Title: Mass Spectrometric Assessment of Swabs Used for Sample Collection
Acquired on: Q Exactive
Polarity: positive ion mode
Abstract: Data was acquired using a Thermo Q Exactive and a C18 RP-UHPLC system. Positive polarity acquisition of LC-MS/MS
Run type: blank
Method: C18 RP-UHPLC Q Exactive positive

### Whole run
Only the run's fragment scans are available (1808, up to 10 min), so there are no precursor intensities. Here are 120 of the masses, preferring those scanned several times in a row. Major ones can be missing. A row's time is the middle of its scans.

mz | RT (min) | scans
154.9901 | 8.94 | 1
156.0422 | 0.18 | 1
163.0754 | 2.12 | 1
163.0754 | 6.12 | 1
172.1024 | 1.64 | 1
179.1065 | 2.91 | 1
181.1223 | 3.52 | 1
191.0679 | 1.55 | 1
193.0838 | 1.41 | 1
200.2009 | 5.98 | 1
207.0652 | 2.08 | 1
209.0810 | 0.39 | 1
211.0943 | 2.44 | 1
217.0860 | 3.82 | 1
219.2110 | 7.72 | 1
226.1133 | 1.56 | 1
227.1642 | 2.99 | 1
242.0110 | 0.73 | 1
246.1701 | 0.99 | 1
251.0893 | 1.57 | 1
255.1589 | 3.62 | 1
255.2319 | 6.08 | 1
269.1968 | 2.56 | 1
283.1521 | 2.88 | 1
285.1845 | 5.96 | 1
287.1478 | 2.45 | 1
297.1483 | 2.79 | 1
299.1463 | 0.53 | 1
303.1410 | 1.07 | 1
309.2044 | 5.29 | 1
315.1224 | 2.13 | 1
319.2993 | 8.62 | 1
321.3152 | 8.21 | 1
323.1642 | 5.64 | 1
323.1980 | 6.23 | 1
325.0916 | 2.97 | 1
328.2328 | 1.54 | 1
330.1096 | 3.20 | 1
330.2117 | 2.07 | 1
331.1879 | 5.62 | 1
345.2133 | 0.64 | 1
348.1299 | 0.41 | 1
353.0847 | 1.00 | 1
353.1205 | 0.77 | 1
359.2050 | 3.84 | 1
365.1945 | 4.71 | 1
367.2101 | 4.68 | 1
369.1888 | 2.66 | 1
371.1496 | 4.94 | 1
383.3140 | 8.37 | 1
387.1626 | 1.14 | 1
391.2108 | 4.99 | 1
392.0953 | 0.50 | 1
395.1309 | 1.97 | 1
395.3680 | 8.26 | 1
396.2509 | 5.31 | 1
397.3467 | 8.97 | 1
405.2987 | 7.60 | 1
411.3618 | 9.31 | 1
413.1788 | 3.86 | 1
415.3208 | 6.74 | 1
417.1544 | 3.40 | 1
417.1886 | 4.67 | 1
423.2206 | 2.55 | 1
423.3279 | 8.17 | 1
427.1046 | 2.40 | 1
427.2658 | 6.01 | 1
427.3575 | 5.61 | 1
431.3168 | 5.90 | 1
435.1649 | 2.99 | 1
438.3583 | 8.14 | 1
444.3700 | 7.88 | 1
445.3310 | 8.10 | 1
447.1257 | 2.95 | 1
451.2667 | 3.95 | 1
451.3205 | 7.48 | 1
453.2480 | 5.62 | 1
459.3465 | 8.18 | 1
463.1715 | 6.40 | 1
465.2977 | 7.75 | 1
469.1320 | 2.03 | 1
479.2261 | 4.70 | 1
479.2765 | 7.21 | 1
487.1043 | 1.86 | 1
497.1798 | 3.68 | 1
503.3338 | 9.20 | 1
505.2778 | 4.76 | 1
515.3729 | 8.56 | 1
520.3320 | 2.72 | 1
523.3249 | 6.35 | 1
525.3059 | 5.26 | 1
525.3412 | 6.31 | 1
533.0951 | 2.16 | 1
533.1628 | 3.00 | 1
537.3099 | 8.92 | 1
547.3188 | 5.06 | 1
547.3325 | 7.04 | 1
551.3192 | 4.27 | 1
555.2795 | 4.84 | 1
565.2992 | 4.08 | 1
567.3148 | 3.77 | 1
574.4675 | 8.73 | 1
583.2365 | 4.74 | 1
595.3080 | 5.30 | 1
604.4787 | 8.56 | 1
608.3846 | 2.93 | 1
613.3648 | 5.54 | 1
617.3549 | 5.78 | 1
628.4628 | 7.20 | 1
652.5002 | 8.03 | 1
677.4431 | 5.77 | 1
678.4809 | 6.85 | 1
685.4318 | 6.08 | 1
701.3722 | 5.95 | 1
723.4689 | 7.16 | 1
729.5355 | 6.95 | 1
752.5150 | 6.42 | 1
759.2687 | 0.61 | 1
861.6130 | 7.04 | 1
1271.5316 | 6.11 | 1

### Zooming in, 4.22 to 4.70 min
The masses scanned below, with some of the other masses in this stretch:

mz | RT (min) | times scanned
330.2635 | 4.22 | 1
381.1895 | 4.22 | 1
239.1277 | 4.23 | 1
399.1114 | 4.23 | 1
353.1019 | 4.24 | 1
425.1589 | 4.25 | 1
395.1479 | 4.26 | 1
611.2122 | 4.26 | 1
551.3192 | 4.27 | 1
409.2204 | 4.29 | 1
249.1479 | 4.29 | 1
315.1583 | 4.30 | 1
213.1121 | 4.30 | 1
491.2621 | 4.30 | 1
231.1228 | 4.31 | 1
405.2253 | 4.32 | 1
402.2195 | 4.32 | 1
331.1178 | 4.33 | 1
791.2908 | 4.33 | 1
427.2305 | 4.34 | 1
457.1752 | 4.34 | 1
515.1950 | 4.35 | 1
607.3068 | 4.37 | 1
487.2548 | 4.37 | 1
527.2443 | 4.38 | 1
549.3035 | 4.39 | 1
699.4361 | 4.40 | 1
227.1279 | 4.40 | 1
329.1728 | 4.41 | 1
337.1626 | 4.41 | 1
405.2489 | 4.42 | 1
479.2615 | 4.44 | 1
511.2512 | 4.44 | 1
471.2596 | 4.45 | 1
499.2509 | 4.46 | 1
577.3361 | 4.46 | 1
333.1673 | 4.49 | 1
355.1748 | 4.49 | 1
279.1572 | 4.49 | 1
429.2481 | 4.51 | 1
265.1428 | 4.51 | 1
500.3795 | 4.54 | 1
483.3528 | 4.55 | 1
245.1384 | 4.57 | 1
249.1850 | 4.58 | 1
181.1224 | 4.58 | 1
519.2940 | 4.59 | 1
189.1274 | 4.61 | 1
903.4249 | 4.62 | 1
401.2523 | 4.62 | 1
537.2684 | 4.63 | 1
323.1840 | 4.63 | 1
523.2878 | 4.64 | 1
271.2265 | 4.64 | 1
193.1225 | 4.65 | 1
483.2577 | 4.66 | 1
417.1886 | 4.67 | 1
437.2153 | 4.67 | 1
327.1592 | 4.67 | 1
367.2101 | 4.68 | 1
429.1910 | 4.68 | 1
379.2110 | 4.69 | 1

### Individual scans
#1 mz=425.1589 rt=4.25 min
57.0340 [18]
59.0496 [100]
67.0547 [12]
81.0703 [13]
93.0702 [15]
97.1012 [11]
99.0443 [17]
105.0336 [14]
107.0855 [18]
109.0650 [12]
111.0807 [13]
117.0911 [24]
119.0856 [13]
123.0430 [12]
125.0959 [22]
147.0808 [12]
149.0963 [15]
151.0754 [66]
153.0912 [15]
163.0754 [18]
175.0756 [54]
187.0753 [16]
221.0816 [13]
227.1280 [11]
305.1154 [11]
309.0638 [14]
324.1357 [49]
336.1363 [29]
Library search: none. Candidate ion formulas, none certain: C24H25O7+ 0.87; C16H29N2O9S+ 0.11. Assuming C24H25O7+: peaks explained: 227.1280 C12H19O4+, 221.0816 C12H13O4+, 187.0753 C12H11O2+, 175.0756 C11H11O2+, 163.0754 C10H11O2+, 153.0912 C9H13O2+, 151.0754 C9H11O2+, 149.0963 C10H13O+, 147.0808 C10H11O+, 119.0856 C9H11+, 117.0911 C6H13O2+, 111.0807 C7H11O+, 109.0650 C7H9O+, 107.0855 C8H11+, 105.0336 C7H5O+, 99.0443 C5H7O2+, 97.1012 C7H13+, 93.0702 C7H9+, 81.0703 C6H9+, 67.0547 C5H7+, 59.0496 C3H7O+, 57.0340 C3H5O+.

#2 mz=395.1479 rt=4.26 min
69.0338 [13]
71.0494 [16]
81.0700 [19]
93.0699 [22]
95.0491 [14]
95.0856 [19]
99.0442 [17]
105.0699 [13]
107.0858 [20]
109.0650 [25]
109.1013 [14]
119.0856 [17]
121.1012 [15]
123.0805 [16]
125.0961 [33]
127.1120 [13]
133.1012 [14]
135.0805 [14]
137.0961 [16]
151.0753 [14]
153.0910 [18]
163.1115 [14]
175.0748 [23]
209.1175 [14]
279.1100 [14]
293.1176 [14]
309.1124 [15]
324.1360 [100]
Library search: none. Candidate ion formulas, none certain: C23H23O6+ 0.64; C15H27N2O8S+ 0.16. Assuming C23H23O6+: fragment formulas: 309.1124 C19H17O4+, 293.1176 C19H17O3+, 209.1175 C12H17O3+, 175.0748 C11H11O2+, 163.1115 C11H15O+, 153.0910 C9H13O2+, 151.0753 C9H11O2+, 137.0961 C9H13O+, 135.0805 C9H11O+, 133.1012 C10H13+, 127.1120 C8H15O+, 123.0805 C8H11O+, 119.0856 C9H11+, 109.1013 C8H13+, 109.0650 C7H9O+, 107.0858 C8H11+, 105.0699 C8H9+, 99.0442 C5H7O2+, 95.0856 C7H11+, 95.0491 C6H7O+, 93.0699 C7H9+, 81.0700 C6H9+, 71.0494 C4H7O+, 69.0338 C4H5O+.

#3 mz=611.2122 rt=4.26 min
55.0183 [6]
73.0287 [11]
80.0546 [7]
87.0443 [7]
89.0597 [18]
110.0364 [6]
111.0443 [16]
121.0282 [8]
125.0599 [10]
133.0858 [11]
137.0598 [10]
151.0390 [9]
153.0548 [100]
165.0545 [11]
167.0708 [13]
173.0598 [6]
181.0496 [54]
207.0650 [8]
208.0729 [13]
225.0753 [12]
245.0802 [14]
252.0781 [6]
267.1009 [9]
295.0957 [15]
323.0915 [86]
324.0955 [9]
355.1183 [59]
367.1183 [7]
Likely formula C32H34O12 ([M+H]+, ion C32H35O12+). Confidence 0.77.
Peaks:
  55.0183 C3H3O+
  73.0287 C3H5O2+
  87.0443 C4H7O2+
  89.0597 C4H9O2+
  111.0443 C6H7O2+
  121.0282 C7H5O2+
  125.0599 C7H9O2+
  133.0858 C6H13O3+
  137.0598 C8H9O2+
  151.0390 C8H7O3+
  153.0548 C8H9O3+
  165.0545 C9H9O3+
  167.0708 C9H11O3+
  173.0598 C11H9O2+
  181.0496 C9H9O4+
  207.0650 C11H11O4+
  208.0729 C11H12O4+•
  225.0753 C11H13O5+
  245.0802 C14H13O4+
  267.1009 C17H15O3+
  295.0957 C18H15O4+
  323.0915 C19H15O5+
  355.1183 C20H19O6+
  367.1183 C21H19O6+

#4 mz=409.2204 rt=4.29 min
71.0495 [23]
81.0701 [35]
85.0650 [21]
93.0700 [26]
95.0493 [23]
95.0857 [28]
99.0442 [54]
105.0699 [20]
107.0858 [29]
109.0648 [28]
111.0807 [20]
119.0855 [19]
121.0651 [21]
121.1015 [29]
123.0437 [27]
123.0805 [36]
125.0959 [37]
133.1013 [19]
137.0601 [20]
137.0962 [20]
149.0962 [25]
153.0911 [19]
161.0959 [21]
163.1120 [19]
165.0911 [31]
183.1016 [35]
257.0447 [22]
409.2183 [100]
Likely formula C20H34O7 ([M+Na]+, ion C20H34NaO7+). Confidence 0.83.
Peaks:
  71.0495 C4H7O+
  81.0701 C6H9+
  85.0650 C5H9O+
  93.0700 C7H9+
  95.0493 C6H7O+
  95.0857 C7H11+
  99.0442 C5H7O2+
  105.0699 C8H9+
  107.0858 C8H11+
  109.0648 C7H9O+
  111.0807 C7H11O+
  119.0855 C9H11+
  121.0651 C8H9O+
  123.0437 C7H7O2+
  123.0805 C8H11O+
  133.1013 C10H13+
  137.0601 C8H9O2+
  137.0962 C9H13O+
  149.0962 C10H13O+
  153.0911 C9H13O2+
  161.0959 C11H13O+
  163.1120 C11H15O+
  165.0911 C10H13O2+
  183.1016 C10H15O3+
  409.2183 C20H34NaO7+ (precursor)

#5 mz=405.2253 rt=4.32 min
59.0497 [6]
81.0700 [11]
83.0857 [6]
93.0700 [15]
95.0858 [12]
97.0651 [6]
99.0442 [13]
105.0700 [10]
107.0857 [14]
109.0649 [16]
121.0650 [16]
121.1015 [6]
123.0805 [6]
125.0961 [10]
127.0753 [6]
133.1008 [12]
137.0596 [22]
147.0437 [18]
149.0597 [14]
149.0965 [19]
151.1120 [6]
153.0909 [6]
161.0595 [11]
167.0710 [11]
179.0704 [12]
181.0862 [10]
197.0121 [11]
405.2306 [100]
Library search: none. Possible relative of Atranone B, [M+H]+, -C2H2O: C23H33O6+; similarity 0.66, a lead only. Candidate ion formulas, none certain: C23H33O6+ 0.18. Small ions: 167.0710 C9H11O3+, 151.1120 C10H15O+, 149.0965 C10H13O+, 133.1008 C10H13+, 127.0753 C7H11O2+, 123.0805 C8H11O+, 121.0650 C8H9O+, 109.0649 C7H9O+, 107.0857 C8H11+, 105.0700 C8H9+, 99.0442 C5H7O2+, 97.0651 C6H9O+, 95.0858 C7H11+, 93.0700 C7H9+, 83.0857 C6H11+, 81.0700 C6H9+, 59.0497 C3H7O+.

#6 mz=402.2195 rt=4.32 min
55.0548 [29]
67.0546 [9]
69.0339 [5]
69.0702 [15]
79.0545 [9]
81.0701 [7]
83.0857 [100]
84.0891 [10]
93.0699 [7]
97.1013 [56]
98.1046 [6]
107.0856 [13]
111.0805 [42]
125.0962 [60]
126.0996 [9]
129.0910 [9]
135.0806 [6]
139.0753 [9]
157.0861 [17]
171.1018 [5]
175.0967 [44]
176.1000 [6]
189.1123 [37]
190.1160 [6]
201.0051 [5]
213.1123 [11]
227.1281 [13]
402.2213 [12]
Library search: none. No formula scored well. Small ions: 171.1018 C9H15O3+, 157.0861 C8H13O3+, 135.0806 C9H11O+, 129.0910 C7H13O2+, 111.0805 C7H11O+, 107.0856 C8H11+, 97.1013 C7H13+, 93.0699 C7H9+, 83.0857 C6H11+, 81.0701 C6H9+, 79.0545 C6H7+, 69.0702 C5H9+, 69.0339 C4H5O+, 67.0546 C5H7+, 55.0548 C4H7+.

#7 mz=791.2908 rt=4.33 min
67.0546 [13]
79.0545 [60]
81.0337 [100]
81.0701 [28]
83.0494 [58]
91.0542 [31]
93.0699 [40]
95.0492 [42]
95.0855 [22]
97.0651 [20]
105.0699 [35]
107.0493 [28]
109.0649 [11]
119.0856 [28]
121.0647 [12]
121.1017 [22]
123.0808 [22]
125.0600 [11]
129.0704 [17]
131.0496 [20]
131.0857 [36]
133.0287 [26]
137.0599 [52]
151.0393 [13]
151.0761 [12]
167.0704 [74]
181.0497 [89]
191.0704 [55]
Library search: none. No formula scored well. Small ions: 151.0761 C9H11O2+, 131.0857 C10H11+, 129.0704 C10H9+, 125.0600 C7H9O2+, 123.0808 C8H11O+, 121.0647 C8H9O+, 119.0856 C9H11+, 109.0649 C7H9O+, 107.0493 C7H7O+, 105.0699 C8H9+, 97.0651 C6H9O+, 95.0855 C7H11+, 95.0492 C6H7O+, 93.0699 C7H9+, 91.0542 C7H7+, 83.0494 C5H7O+, 81.0701 C6H9+, 81.0337 C5H5O+, 79.0545 C6H7+, 67.0546 C5H7+.

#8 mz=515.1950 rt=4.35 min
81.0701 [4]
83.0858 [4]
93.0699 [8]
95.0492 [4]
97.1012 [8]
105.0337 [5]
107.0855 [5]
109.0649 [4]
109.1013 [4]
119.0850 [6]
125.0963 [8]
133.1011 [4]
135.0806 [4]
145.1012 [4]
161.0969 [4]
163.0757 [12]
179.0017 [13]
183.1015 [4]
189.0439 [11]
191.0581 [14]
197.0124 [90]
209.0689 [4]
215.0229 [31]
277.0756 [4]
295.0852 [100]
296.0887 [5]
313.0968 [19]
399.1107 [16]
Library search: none. No formula scored well. Small ions: 119.0850 C9H11+, 97.1012 C7H13+, 93.0699 C7H9+.

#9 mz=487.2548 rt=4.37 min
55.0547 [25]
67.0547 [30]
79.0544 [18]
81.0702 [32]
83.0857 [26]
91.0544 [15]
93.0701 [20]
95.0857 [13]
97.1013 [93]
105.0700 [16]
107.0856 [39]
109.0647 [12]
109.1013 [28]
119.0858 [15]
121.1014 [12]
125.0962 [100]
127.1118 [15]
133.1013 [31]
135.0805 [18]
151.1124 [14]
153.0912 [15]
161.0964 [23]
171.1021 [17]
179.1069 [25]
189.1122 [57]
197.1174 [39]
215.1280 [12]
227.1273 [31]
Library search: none. Candidate ion formulas, none certain: C24H39O10+ 0.33. Small ions: 171.1021 C9H15O3+, 151.1124 C10H15O+, 135.0805 C9H11O+, 133.1013 C10H13+, 127.1118 C8H15O+, 119.0858 C9H11+, 109.1013 C8H13+, 109.0647 C7H9O+, 107.0856 C8H11+, 105.0700 C8H9+, 97.1013 C7H13+, 95.0857 C7H11+, 93.0701 C7H9+, 91.0544 C7H7+, 83.0857 C6H11+, 81.0702 C6H9+, 79.0544 C6H7+, 67.0547 C5H7+, 55.0547 C4H7+.

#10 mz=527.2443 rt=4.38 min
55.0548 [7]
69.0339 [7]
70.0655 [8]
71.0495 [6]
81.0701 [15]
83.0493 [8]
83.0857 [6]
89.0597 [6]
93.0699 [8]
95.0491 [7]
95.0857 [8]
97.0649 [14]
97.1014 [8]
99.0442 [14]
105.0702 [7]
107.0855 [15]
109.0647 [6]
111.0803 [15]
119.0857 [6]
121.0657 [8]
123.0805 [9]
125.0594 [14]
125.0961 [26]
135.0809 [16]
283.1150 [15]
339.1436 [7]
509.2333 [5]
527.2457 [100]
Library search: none. No formula scored well. Mass differences fit H2O to 509.2333. Small ions: 135.0809 C9H11O+, 123.0805 C8H11O+, 119.0857 C9H11+, 111.0803 C7H11O+, 109.0647 C7H9O+, 107.0855 C8H11+, 105.0702 C8H9+, 99.0442 C5H7O2+, 97.1014 C7H13+, 97.0649 C6H9O+, 95.0857 C7H11+, 95.0491 C6H7O+, 93.0699 C7H9+, 89.0597 C4H9O2+, 83.0857 C6H11+, 83.0493 C5H7O+, 81.0701 C6H9+, 71.0495 C4H7O+, 70.0655 C4H8N+, 69.0339 C4H5O+, 55.0548 C4H7+.

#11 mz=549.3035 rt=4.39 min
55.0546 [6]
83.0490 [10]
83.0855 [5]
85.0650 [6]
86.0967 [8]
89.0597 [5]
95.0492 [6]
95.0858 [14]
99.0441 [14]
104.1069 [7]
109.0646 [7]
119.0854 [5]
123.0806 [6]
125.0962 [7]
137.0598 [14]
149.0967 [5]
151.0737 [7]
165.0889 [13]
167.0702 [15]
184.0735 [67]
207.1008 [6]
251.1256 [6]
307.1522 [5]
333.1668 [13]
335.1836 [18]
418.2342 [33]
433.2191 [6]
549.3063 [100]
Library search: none. No formula scored well. Small ions: 149.0967 C10H13O+, 123.0806 C8H11O+, 119.0854 C9H11+, 109.0646 C7H9O+, 104.1069 C5H14NO+, 99.0441 C5H7O2+, 95.0858 C7H11+, 95.0492 C6H7O+, 89.0597 C4H9O2+, 86.0967 C5H12N+, 85.0650 C5H9O+, 83.0855 C6H11+, 83.0490 C5H7O+, 55.0546 C4H7+.

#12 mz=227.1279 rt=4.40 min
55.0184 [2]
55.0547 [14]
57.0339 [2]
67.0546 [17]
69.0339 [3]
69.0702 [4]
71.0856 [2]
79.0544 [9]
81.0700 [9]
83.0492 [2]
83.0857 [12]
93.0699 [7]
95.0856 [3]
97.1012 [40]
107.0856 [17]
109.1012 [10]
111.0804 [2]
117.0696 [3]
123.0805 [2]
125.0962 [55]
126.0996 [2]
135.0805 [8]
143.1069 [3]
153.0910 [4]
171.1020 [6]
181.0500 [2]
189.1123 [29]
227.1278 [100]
Ion formula C12H19O4+; adduct and structure open. Confidence 1.00.
Peaks:
  55.0184 C3H3O+
  55.0547 C4H7+
  67.0546 C5H7+
  69.0339 C4H5O+
  69.0702 C5H9+
  79.0544 C6H7+
  81.0700 C6H9+
  83.0857 C6H11+
  93.0699 C7H9+
  95.0856 C7H11+
  97.1012 C7H13+
  107.0856 C8H11+
  109.1012 C8H13+
  111.0804 C7H11O+
  117.0696 C9H9+
  135.0805 C9H11O+ (C3H8O3 lost)
  143.1069 C8H15O2+ (C4H4O2 lost)
  153.0910 C9H13O2+ (C3H6O2 lost)
  171.1020 C9H15O3+ (C3H4O lost)
  189.1123 C9H17O4+ (C3H2 lost)
  227.1278 C12H19O4+ (precursor)

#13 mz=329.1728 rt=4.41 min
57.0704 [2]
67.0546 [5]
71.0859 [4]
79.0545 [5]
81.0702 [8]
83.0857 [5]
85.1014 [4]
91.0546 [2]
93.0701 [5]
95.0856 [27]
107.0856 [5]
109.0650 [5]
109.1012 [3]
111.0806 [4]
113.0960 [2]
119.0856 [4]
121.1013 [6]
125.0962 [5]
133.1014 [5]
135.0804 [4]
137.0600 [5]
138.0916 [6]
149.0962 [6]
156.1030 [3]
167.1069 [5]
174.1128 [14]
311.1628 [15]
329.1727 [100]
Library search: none. No formula scored well. Mass differences fit H2O to 311.1628. Small ions: 174.1128 C8H16NO3+, 149.0962 C10H13O+, 138.0916 C8H12NO+, 137.0600 C8H9O2+, 135.0804 C9H11O+, 133.1014 C10H13+, 119.0856 C9H11+, 113.0960 C7H13O+, 111.0806 C7H11O+, 109.1012 C8H13+, 109.0650 C7H9O+, 107.0856 C8H11+, 95.0856 C7H11+, 93.0701 C7H9+, 91.0546 C7H7+, 85.1014 C6H13+, 83.0857 C6H11+, 81.0702 C6H9+, 79.0545 C6H7+, 71.0859 C5H11+, 67.0546 C5H7+, 57.0704 C4H9+.

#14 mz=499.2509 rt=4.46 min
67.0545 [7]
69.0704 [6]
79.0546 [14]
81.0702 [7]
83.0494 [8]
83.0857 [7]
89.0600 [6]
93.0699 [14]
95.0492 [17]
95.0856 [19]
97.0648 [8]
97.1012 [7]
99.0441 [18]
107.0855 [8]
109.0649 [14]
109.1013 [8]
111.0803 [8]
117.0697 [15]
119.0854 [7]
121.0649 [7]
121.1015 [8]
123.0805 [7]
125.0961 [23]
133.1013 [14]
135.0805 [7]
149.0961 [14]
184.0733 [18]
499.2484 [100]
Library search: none. Candidate ion formulas, none certain: C23H40NaO10+ 0.36. Small ions: 149.0961 C10H13O+, 135.0805 C9H11O+, 133.1013 C10H13+, 123.0805 C8H11O+, 121.0649 C8H9O+, 119.0854 C9H11+, 117.0697 C9H9+, 111.0803 C7H11O+, 109.1013 C8H13+, 109.0649 C7H9O+, 107.0855 C8H11+, 99.0441 C5H7O2+, 97.1012 C7H13+, 97.0648 C6H9O+, 95.0856 C7H11+, 95.0492 C6H7O+, 93.0699 C7H9+, 89.0600 C4H9O2+, 83.0857 C6H11+, 83.0494 C5H7O+, 81.0702 C6H9+, 79.0546 C6H7+, 69.0704 C5H9+, 67.0545 C5H7+.

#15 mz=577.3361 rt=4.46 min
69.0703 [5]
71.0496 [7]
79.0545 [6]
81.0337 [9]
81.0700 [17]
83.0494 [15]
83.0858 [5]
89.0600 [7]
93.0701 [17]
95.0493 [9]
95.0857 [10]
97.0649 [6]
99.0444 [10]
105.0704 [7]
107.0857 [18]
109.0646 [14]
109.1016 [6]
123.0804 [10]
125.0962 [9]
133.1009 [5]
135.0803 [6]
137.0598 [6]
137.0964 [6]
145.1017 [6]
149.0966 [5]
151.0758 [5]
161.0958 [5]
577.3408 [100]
Tentative composition C32H49O9+. Confidence 0.84.
Peaks:
  69.0703 C5H9+
  71.0496 C4H7O+
  79.0545 C6H7+
  81.0337 C5H5O+
  81.0700 C6H9+
  83.0494 C5H7O+
  83.0858 C6H11+
  93.0701 C7H9+
  95.0493 C6H7O+
  95.0857 C7H11+
  97.0649 C6H9O+
  99.0444 C5H7O2+
  105.0704 C8H9+
  107.0857 C8H11+
  109.0646 C7H9O+
  109.1016 C8H13+
  123.0804 C8H11O+
  133.1009 C10H13+
  135.0803 C9H11O+
  137.0598 C8H9O2+
  137.0964 C9H13O+
  145.1017 C11H13+
  149.0966 C10H13O+
  151.0758 C9H11O2+
  161.0958 C11H13O+
  577.3408 C32H49O9+ (precursor)

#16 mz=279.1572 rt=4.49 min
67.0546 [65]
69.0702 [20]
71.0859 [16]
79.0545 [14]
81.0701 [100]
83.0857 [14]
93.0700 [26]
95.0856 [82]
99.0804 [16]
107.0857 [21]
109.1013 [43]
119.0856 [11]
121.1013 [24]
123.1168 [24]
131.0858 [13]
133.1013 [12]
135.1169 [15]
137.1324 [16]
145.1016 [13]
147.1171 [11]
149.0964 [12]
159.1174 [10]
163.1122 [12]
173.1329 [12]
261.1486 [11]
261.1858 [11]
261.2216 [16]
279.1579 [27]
Tentative composition C14H24NaO4+. Confidence 0.59.
Peaks:
  67.0546 C5H7+
  69.0702 C5H9+
  71.0859 C5H11+
  79.0545 C6H7+
  81.0701 C6H9+
  83.0857 C6H11+
  93.0700 C7H9+
  95.0856 C7H11+
  99.0804 C6H11O+
  107.0857 C8H11+
  109.1013 C8H13+
  119.0856 C9H11+
  123.1168 C9H15+
  131.0858 C10H11+
  133.1013 C10H13+
  135.1169 C10H15+
  137.1324 C10H17+
  145.1016 C11H13+
  147.1171 C11H15+
  149.0964 C10H13O+
  159.1174 C12H15+
  163.1122 C11H15O+
  173.1329 C13H17+
  279.1579 C14H24NaO4+ (precursor)

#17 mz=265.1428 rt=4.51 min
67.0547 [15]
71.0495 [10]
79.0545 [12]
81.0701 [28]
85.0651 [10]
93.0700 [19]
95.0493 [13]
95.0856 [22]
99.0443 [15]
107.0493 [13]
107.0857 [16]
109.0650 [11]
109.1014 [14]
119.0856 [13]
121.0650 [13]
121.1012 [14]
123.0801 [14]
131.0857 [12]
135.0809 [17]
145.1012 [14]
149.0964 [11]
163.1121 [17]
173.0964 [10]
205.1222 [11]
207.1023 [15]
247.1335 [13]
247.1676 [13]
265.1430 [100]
Ion formula C15H21O4+; adduct and structure open. Confidence 0.99.
Peaks:
  67.0547 C5H7+
  71.0495 C4H7O+
  79.0545 C6H7+
  81.0701 C6H9+
  85.0651 C5H9O+
  93.0700 C7H9+
  95.0493 C6H7O+
  95.0856 C7H11+
  99.0443 C5H7O2+
  107.0493 C7H7O+
  107.0857 C8H11+
  109.0650 C7H9O+
  109.1014 C8H13+
  119.0856 C9H11+
  121.0650 C8H9O+
  123.0801 C8H11O+
  131.0857 C10H11+
  135.0809 C9H11O+
  145.1012 C11H13+
  149.0964 C10H13O+
  163.1121 C11H15O+
  173.0964 C12H13O+ (C3H8O3 lost)
  205.1222 C13H17O2+ (C2H4O2 lost)
  207.1023 C12H15O3+ (C3H6O lost)
  247.1335 C15H19O3+ (H2O lost)
  265.1430 C15H21O4+ (precursor)

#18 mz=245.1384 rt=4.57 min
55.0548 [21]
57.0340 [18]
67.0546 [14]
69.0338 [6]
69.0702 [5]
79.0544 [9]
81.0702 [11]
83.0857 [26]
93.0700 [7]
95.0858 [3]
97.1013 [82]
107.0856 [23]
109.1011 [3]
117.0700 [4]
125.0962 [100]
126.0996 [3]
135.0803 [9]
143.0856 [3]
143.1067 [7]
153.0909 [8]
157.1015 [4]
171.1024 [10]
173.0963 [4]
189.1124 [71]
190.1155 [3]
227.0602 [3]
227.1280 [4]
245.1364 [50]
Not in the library, but it fragments like Diethyl 2-methyl-3-oxosuccinate (CCOC(=O)C(=O)C(C)C(=O)OCC) offset by +42.0470 = +C3H6. Ion C12H21O5+, neutral C12H20O5. The scaffold is a hypothesis.
Peaks:
  55.0548 C4H7+
  57.0340 C3H5O+
  67.0546 C5H7+
  69.0338 C4H5O+
  69.0702 C5H9+
  79.0544 C6H7+
  81.0702 C6H9+
  83.0857 C6H11+
  93.0700 C7H9+
  97.1013 C7H13+
  107.0856 C8H11+
  109.1011 C8H13+
  135.0803 C9H11O+
  153.0909 C9H13O2+ (C3H8O3 lost)
  171.1024 C9H15O3+ (C3H6O2 lost)
  189.1124 C9H17O4+ (C3H4O lost)
  245.1364 C12H21O5+ (precursor)

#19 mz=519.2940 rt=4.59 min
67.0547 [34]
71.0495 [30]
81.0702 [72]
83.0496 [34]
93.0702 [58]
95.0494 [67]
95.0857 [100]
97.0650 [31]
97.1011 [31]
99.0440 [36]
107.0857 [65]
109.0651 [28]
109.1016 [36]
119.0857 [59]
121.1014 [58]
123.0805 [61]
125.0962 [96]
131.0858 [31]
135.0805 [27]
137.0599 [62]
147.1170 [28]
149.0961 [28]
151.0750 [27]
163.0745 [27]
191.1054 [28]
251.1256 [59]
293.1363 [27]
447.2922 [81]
Tentative composition C27H44NaO8+. This scan alone may not settle the call. Confidence 0.73.
Peaks:
  67.0547 C5H7+
  71.0495 C4H7O+
  81.0702 C6H9+
  83.0496 C5H7O+
  93.0702 C7H9+
  95.0494 C6H7O+
  95.0857 C7H11+
  97.0650 C6H9O+
  97.1011 C7H13+
  99.0440 C5H7O2+
  107.0857 C8H11+
  109.0651 C7H9O+
  109.1016 C8H13+
  119.0857 C9H11+
  123.0805 C8H11O+
  131.0858 C10H11+
  135.0805 C9H11O+
  137.0599 C8H9O2+
  147.1170 C11H15+
  149.0961 C10H13O+
  151.0750 C9H11O2+
  251.1256 C12H20NaO4+
  293.1363 C14H22NaO5+
Ranked candidates for C27H44O8 [M+Na]+:
  muristerone a, CC(C)CCC(O)C(C)(O)C1CCC2(O)C3=CC(=O)C4(O)CC(O)C(O)CC4(C)C3C(O)CC12C: 5%
  CC(C)(O)CCC(O)C(C)(O)C1CCC2(O)C3=CC(=O)C4(O)CC(O)C(O)CC4(C)C3CCC12C: 4%
  Turkesterone, CC(C)(O)CCC(O)C(C)(O)C1CCC2(O)C3=CC(=O)C4CC(O)C(O)CC4(C)C3C(O)CC12C: 4%
  other: 87%

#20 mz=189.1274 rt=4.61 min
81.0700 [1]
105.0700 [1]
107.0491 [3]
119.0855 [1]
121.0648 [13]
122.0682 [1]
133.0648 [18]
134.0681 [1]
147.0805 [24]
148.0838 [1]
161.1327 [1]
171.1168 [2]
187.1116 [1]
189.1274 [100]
Ion formula C13H17O+; adduct and structure open. Confidence 1.00.
Peaks:
  107.0491 C7H7O+ (C6H10 lost)
  121.0648 C8H9O+ (C5H8 lost)
  133.0648 C9H9O+ (C4H8 lost)
  147.0805 C10H11O+ (C3H6 lost)
  171.1168 C13H15+ (H2O lost)
  189.1274 C13H17O+ (precursor)

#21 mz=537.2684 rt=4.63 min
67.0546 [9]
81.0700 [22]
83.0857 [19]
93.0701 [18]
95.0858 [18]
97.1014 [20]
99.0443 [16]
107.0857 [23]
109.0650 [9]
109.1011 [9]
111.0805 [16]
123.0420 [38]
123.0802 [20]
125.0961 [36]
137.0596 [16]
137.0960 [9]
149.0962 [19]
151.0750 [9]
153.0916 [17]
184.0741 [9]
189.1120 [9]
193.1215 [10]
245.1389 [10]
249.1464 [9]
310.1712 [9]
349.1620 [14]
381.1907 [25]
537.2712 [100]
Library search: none. No formula scored well. Small ions: 153.0916 C9H13O2+, 149.0962 C10H13O+, 137.0960 C9H13O+, 123.0802 C8H11O+, 111.0805 C7H11O+, 109.1011 C8H13+, 109.0650 C7H9O+, 107.0857 C8H11+, 99.0443 C5H7O2+, 97.1014 C7H13+, 95.0858 C7H11+, 93.0701 C7H9+, 83.0857 C6H11+, 81.0700 C6H9+, 67.0546 C5H7+.

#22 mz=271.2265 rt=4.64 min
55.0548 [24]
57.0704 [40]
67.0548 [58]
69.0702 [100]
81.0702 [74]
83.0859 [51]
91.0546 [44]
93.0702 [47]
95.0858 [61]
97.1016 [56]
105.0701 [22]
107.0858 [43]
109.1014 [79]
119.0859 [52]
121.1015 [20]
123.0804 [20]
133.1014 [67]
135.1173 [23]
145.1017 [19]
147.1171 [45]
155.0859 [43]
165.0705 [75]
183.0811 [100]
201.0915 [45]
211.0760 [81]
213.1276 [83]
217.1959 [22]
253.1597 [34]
Ion formula C16H31O3+; adduct and structure open. This scan alone may not settle the call. Confidence 0.97.
Peaks:
  55.0548 C4H7+
  57.0704 C4H9+
  67.0548 C5H7+
  69.0702 C5H9+
  81.0702 C6H9+
  83.0859 C6H11+
  91.0546 C7H7+
  93.0702 C7H9+
  95.0858 C7H11+
  97.1016 C7H13+
  105.0701 C8H9+
  107.0858 C8H11+
  109.1014 C8H13+
  119.0859 C9H11+
  123.0804 C8H11O+
  133.1014 C10H13+
  135.1173 C10H15+
  145.1017 C11H13+
  147.1171 C11H15+
  217.1959 C16H25+ (3 H2O lost)

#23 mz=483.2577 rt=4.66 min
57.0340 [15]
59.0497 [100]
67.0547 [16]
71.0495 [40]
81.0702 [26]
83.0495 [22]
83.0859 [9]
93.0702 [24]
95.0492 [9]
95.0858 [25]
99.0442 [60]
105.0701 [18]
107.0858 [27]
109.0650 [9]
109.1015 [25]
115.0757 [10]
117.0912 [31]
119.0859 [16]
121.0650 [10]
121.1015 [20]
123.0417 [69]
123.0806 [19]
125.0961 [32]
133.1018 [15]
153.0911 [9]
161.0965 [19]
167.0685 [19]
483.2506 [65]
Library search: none. Candidate ion formulas, none certain: C23H40NaO9+ 0.08. Small ions: 133.1018 C10H13+, 123.0806 C8H11O+, 121.0650 C8H9O+, 119.0859 C9H11+, 117.0912 C6H13O2+, 115.0757 C6H11O2+, 109.1015 C8H13+, 109.0650 C7H9O+, 107.0858 C8H11+, 105.0701 C8H9+, 99.0442 C5H7O2+, 95.0858 C7H11+, 95.0492 C6H7O+, 93.0702 C7H9+, 83.0859 C6H11+, 83.0495 C5H7O+, 81.0702 C6H9+, 71.0495 C4H7O+, 67.0547 C5H7+, 59.0497 C3H7O+, 57.0340 C3H5O+.

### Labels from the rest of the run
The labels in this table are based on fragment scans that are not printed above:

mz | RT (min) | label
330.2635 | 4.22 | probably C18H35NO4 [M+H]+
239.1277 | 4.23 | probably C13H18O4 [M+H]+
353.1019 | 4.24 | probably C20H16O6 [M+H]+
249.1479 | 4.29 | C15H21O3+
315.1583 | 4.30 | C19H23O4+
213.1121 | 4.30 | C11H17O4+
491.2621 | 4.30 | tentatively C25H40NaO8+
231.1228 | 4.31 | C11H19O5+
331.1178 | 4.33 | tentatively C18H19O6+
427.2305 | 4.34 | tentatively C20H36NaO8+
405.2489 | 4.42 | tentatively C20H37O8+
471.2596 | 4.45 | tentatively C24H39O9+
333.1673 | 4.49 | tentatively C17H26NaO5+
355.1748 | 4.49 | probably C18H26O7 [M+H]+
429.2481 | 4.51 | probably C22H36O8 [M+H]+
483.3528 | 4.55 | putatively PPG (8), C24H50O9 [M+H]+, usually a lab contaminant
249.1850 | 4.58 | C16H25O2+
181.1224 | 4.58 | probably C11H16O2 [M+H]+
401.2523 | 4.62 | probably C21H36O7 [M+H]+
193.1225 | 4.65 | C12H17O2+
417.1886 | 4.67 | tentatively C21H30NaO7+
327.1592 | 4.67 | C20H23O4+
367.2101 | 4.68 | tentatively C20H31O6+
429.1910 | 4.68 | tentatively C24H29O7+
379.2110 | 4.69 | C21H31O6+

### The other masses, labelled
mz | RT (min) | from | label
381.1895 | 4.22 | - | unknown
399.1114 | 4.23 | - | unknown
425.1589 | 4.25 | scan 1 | unknown
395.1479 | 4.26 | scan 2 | unknown
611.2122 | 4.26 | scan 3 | probably C32H34O12 [M+H]+
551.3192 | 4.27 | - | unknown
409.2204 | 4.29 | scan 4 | probably C20H34O7 [M+Na]+
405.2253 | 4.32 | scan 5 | unknown
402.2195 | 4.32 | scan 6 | unknown
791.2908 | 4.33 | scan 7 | unknown
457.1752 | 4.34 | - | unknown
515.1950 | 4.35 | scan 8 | unknown
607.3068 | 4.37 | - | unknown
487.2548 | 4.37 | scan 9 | unknown
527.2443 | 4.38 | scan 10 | unknown
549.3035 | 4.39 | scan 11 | unknown
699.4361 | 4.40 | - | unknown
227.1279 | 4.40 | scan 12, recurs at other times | C12H19O4+ (perhaps background, or a peak's tail)
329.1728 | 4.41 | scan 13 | unknown
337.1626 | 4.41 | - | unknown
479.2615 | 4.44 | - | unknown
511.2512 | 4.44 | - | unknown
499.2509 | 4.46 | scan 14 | unknown
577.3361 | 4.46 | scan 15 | tentatively C32H49O9+
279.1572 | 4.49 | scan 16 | tentatively C14H24NaO4+
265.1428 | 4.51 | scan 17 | C15H21O4+
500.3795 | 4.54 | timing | probably [M+NH4]+ of the molecule that gives 483.3528 (putatively PPG (8)), usually a lab contaminant
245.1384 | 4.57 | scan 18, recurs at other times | C12H21O5+ (perhaps background, or a peak's tail)
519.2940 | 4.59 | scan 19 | tentatively C27H44NaO8+
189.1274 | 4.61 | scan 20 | C13H17O+
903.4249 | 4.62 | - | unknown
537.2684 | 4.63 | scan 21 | unknown
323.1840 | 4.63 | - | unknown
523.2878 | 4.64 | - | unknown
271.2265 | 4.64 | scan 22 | probably C16H31O3+
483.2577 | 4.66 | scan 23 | unknown
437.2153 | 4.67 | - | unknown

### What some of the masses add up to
- At 4.55 min, 2 masses probably come from one molecule, putatively PPG (8) (C24H50O9), usually a lab contaminant: 483.3528 [M+H]+ and 500.3795 [M+NH4]+.